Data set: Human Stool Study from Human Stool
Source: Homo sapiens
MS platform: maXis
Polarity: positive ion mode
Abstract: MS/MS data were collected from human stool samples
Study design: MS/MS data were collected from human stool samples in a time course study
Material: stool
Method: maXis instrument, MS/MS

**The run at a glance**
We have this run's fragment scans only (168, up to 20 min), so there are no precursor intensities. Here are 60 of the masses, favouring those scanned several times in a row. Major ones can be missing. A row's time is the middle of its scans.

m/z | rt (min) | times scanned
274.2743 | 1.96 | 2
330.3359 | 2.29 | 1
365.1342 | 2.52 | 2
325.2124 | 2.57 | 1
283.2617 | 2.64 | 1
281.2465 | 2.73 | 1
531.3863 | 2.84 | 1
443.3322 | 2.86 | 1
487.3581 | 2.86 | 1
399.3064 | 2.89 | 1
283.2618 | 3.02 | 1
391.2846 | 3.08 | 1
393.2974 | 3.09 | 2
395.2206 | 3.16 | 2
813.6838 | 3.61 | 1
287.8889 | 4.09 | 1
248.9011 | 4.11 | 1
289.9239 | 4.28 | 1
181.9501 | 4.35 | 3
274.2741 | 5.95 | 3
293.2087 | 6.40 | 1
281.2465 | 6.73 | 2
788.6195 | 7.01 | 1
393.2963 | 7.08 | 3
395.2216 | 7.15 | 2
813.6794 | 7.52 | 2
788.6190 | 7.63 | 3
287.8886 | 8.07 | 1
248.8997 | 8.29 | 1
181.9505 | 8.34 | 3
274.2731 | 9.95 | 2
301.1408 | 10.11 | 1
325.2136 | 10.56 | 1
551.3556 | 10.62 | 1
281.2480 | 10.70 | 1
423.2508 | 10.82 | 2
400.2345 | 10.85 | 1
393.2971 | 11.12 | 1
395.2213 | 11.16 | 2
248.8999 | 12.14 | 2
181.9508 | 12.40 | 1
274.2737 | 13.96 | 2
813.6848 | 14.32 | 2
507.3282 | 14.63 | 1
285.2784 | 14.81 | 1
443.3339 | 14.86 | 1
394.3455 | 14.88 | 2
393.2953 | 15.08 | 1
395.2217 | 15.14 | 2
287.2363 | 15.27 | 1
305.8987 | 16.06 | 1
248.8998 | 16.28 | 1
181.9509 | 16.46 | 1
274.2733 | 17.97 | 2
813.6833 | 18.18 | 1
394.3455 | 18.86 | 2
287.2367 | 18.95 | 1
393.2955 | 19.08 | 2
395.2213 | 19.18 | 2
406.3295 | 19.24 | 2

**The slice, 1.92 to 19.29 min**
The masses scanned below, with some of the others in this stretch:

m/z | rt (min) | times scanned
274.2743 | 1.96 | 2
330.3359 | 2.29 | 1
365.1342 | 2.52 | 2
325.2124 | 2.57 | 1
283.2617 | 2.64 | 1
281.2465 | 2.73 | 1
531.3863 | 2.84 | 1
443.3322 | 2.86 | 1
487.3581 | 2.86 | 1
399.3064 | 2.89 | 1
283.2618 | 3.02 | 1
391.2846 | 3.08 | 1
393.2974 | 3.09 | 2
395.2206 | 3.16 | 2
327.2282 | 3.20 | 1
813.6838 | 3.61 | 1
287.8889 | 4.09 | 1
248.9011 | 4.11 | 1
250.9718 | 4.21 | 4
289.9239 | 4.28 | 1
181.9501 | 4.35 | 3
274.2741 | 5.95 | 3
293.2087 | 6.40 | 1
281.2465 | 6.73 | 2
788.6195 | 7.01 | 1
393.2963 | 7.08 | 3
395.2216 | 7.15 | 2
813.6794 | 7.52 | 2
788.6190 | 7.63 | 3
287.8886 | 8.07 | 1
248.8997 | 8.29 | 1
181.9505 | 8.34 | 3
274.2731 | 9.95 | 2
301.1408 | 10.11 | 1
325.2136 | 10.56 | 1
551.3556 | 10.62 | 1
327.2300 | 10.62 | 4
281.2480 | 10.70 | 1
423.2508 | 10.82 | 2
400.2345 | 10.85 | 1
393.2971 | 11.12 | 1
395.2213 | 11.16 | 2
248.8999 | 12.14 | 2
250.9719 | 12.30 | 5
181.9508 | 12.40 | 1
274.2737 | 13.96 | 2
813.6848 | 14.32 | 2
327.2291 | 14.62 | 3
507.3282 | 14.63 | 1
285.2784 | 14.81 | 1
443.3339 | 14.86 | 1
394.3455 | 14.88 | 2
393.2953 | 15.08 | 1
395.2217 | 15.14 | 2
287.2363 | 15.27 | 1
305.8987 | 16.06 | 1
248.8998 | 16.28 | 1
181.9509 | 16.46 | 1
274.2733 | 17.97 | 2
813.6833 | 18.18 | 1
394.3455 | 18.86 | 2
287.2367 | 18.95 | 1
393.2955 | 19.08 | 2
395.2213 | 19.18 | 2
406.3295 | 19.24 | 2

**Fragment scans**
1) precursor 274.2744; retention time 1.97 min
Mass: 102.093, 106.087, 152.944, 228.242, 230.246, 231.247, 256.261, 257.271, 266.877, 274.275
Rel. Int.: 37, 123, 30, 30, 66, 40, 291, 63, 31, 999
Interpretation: Ion formula probably C16H36NO2+.
Peaks:
102.093 C5H12NO+
106.087 C4H12NO2+
230.246 C14H32NO+
256.261 C16H34NO+
274.275 precursor
Possible structures (probability):
Palmitic acid, CCCCCCCCCCCCCCCC(=O)O as [M+NH4]+, p=0.19
Lauryldiethanolamine, CCCCCCCCCCCCN(CCO)CCO as [M+H]+, p=0.04
none of these, p=0.77

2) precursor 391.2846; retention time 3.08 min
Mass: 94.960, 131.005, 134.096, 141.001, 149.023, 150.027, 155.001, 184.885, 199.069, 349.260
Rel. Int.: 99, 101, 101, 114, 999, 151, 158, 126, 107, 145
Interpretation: Ion formula probably C24H39O4+.

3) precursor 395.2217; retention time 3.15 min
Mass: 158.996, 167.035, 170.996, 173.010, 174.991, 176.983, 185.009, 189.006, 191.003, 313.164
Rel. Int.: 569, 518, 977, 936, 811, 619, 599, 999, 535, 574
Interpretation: Likely metal adduct ion. A better scan would help confirm this.

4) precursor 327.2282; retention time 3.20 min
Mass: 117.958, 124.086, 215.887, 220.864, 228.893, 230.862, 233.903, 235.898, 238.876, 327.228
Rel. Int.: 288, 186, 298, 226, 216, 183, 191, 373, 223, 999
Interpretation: No formula scored well. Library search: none.

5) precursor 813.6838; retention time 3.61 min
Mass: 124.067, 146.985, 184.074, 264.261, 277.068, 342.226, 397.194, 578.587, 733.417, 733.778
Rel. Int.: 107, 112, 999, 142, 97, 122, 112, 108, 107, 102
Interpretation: Ion C47H94N2O6P+, likely [M+H]+ of C47H93N2O6P; structure open.
Peaks:
146.985 C4H4O4P+
578.587 C38H76NO2+

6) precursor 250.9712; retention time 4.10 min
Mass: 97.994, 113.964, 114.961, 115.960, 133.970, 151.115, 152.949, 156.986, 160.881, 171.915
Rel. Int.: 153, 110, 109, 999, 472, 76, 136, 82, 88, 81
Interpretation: Ranked ion formulas (unconfirmed): C7H8ClN2O2S2+, score 0.57. The first would be C7H7ClN2O2S2 as [M+H]+. Under C7H8ClN2O2S2+: fragment formulas: 156.986 C7H6ClS+, 115.960 C3H2NS2+, 114.961 CH4ClO2S+, 113.964 C3NO2S+. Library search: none.

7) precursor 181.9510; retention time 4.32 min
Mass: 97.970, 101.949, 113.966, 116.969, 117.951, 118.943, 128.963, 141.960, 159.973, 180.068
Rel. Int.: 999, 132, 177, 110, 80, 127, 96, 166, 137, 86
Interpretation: Likely inorganic or metal-containing ion. A better scan would help confirm this.

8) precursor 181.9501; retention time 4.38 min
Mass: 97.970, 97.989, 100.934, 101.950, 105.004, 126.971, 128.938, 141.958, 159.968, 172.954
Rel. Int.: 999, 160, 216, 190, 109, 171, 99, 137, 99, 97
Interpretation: Likely inorganic or metal-containing ion. A better scan would help confirm this.

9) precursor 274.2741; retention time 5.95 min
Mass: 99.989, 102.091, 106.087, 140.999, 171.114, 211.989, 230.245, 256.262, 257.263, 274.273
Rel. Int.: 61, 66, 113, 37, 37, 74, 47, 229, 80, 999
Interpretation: Ion formula probably C16H36NO2+.

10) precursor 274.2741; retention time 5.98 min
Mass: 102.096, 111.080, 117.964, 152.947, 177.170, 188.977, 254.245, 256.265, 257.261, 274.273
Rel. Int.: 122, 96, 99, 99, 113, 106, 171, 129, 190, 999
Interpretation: Ion formula probably C16H36NO2+. A better scan would help confirm this.

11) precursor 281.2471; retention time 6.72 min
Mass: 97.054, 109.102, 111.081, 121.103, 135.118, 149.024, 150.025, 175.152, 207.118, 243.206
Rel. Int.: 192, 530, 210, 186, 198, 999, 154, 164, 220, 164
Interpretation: Low-mass fragments fit 135.118 C10H15+, 109.102 C8H13+. No formula scored well. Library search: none.

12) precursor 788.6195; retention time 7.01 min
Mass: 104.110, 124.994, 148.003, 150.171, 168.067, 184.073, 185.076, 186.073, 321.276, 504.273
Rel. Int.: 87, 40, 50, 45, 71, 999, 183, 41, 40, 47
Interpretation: PC 36:1, C44H86NO8P, [M+H]+; phosphatidylcholine by its class-specific fragments.
Peaks:
168.067 C8H10NO3+
184.073 C5H15NO4P+

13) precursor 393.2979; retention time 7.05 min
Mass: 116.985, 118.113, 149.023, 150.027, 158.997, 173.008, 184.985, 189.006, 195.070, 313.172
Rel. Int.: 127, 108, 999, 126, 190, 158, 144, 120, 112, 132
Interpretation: Ion formula probably C22H42NaO4+. A better scan would help confirm this.

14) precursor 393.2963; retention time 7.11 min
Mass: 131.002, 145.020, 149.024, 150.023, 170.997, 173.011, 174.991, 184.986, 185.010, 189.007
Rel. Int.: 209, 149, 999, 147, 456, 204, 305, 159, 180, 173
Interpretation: Ion formula probably C22H42NaO4+. A better scan would help confirm this. Much of the strong signal is not assigned to this ion.

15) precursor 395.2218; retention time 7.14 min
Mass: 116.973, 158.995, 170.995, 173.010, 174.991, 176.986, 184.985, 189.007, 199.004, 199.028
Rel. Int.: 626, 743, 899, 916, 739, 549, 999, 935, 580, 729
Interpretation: Likely metal adduct ion. A better scan would help confirm this.

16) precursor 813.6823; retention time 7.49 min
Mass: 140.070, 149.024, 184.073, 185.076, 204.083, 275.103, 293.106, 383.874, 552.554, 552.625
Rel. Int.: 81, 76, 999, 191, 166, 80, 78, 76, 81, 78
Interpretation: Level 3: SM 42:2;O2 | C47H93N2O6P | [M+H]+.
Peaks:
140.070 C7H10NO2+
149.024 C8H5O3+
184.073 C5H15NO4P+
204.083 C15H10N+

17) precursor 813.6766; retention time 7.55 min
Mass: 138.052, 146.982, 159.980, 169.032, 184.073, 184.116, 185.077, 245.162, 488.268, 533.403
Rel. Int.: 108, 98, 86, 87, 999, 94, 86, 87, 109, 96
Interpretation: Ion formula probably C47H94N2O6P+. A better scan would help confirm this.
Peaks:
159.980 C4H3NO4P+
184.073 C5H15NO4P+
533.403 C28H58N2O5P+

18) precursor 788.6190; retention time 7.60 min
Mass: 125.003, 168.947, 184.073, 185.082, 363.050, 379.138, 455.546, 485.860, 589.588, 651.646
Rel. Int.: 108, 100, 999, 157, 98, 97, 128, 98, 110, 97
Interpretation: Lipid: PC 36:1 (C44H86NO8P, [M+H]+).
Peaks:
184.073 C5H15NO4P+
185.082 C9H13O4+

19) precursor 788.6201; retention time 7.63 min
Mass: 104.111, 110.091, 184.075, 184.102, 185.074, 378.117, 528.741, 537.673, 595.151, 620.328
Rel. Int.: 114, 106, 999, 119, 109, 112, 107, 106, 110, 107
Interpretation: [M+H]+ of PC 36:1, C44H86NO8P (rule-based lipid annotation). Sum composition; the individual chains are not resolved.

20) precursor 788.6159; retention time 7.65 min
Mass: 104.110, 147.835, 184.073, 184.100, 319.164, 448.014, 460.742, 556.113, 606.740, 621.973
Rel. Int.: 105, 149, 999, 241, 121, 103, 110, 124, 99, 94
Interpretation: [M+H]+ of PC 36:1, C44H86NO8P (rule-based lipid annotation).
Peaks:
184.073 C5H15NO4P+

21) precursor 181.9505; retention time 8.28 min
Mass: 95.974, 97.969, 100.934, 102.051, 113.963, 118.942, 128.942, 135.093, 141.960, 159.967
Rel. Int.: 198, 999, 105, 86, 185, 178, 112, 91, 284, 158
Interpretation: Likely inorganic or metal-containing ion.

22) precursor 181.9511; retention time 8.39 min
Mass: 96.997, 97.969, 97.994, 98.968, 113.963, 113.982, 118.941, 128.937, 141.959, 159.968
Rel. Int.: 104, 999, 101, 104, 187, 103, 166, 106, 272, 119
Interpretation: Likely inorganic or metal-containing ion. A better scan would help confirm this.

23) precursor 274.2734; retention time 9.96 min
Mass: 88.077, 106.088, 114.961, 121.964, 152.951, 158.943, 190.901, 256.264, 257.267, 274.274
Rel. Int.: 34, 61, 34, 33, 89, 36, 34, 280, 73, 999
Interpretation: Ion formula probably C16H36NO2+.

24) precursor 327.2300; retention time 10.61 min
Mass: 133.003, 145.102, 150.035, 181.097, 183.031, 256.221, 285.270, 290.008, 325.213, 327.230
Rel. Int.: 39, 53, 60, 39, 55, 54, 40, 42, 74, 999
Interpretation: Ion formula probably C20H32NaO2+. This ion alone may not settle the call.

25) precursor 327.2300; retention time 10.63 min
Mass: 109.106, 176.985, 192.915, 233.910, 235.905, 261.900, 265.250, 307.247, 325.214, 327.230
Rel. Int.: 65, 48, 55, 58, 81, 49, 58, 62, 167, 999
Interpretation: Ion formula probably C20H32NaO2+. This ion alone may not settle the call.

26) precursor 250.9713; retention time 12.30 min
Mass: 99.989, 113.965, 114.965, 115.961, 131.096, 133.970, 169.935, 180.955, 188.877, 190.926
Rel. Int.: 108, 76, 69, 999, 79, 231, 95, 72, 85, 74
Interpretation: Ranked ion formulas (unconfirmed): C7H8ClN2O2S2+, score 0.23. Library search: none.

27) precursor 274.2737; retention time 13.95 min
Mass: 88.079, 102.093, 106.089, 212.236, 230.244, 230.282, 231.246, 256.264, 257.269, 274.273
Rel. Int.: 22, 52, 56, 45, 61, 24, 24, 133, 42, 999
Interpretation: Ion formula probably C16H36NO2+.

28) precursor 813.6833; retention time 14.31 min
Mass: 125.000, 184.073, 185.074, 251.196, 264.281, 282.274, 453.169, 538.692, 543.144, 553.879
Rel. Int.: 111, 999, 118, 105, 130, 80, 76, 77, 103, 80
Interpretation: sphingomyelin; SM 42:2;O2; C47H93N2O6P; [M+H]+. Sum composition; the individual chains are not resolved.
Peaks:
184.073 C5H15NO4P+

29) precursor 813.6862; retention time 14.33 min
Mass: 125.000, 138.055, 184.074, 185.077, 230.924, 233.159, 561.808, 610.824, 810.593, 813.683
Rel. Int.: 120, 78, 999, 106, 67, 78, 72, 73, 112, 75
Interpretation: SM 42:2;O2, C47H93N2O6P, [M+H]+; sphingomyelin by its class-specific fragments. Sum composition; the individual chains are not resolved.
Peaks:
138.055 C7H8NO2+
813.683 precursor

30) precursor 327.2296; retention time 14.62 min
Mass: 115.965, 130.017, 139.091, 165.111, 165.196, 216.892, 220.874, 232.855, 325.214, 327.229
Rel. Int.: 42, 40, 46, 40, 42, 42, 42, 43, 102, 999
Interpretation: Ion formula probably C20H32NaO2+. This ion alone may not settle the call.

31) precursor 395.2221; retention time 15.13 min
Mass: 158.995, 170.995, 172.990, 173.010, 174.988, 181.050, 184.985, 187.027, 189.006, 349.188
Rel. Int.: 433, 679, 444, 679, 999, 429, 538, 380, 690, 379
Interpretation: Likely metal adduct ion. A better scan would help confirm this.

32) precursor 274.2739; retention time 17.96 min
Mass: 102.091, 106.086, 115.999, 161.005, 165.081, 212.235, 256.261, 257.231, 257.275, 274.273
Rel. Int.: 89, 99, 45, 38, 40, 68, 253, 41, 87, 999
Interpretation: Ion formula probably C16H36NO2+.

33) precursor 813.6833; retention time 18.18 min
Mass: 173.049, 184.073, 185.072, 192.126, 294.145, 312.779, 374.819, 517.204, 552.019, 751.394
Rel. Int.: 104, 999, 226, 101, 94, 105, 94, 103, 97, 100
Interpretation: [M+H]+ of SM 42:2;O2, C47H93N2O6P (rule-based lipid annotation). Only the total of carbons and double bonds is known.
Peaks:
184.073 C5H15NO4P+
294.145 C12H25NO5P+

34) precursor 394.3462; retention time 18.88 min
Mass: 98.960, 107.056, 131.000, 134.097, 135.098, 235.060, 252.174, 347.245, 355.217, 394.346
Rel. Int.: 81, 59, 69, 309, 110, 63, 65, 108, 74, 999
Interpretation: Ion formula probably C28H44N+. A better scan would help confirm this.

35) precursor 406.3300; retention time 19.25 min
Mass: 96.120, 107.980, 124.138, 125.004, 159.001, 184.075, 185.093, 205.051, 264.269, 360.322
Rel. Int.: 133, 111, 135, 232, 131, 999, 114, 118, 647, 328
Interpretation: Neutral losses: CH2O2 to 360.322. Ranked ion formulas (unconfirmed): C25H44NO3+, score 0.44; C20H44N3O5+, score 0.11. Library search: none.

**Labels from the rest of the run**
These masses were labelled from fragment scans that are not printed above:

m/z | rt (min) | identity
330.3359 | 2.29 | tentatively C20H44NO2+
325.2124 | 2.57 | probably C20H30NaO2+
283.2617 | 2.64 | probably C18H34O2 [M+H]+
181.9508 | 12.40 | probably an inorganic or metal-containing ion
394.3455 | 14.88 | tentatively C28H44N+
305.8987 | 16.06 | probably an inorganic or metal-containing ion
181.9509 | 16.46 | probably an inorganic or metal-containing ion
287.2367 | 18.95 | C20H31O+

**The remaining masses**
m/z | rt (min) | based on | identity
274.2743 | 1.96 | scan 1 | tentatively C16H36NO2+
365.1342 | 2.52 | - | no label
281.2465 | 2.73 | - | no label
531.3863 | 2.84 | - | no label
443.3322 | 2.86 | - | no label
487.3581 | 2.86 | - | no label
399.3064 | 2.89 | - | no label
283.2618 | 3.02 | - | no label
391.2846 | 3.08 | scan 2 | tentatively C24H39O4+
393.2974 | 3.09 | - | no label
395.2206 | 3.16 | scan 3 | probably a metal adduct ion
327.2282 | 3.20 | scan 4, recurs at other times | no label (perhaps background, or a peak's tail)
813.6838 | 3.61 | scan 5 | probably C47H93N2O6P [M+H]+
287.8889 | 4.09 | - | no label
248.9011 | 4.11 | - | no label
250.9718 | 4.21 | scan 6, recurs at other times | no label (perhaps background, or a peak's tail)
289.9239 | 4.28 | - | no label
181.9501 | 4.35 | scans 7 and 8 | probably an inorganic or metal-containing ion
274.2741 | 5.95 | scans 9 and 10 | tentatively C16H36NO2+
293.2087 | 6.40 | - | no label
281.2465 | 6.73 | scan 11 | no label
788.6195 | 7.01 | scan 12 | PC 36:1, C44H86NO8P [M+H]+
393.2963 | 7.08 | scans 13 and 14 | tentatively C22H42NaO4+
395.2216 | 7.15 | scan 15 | probably a metal adduct ion
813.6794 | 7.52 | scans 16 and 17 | SM 42:2;O2, C47H93N2O6P [M+H]+
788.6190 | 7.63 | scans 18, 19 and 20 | PC 36:1, C44H86NO8P [M+H]+
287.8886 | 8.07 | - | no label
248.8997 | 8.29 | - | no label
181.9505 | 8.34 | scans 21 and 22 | probably an inorganic or metal-containing ion
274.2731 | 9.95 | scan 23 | tentatively C16H36NO2+
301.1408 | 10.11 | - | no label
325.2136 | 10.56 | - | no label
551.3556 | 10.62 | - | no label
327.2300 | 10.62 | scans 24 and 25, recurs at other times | tentatively C20H32NaO2+ (perhaps background, or a peak's tail)
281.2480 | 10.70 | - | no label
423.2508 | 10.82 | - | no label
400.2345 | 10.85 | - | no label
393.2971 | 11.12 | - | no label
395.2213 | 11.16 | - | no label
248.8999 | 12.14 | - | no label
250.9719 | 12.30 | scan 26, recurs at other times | no label (perhaps background, or a peak's tail)
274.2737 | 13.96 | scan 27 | tentatively C16H36NO2+
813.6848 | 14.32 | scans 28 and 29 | SM 42:2;O2, C47H93N2O6P [M+H]+
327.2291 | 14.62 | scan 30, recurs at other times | tentatively C20H32NaO2+ (perhaps background, or a peak's tail)
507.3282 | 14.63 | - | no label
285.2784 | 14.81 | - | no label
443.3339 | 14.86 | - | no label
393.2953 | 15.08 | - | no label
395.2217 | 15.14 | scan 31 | probably a metal adduct ion
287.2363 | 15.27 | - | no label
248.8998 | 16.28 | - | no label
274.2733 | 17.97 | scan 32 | tentatively C16H36NO2+
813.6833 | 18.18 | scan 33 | SM 42:2;O2, C47H93N2O6P [M+H]+
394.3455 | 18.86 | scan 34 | tentatively C28H44N+
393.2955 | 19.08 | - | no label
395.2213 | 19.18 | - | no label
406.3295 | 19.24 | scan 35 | no label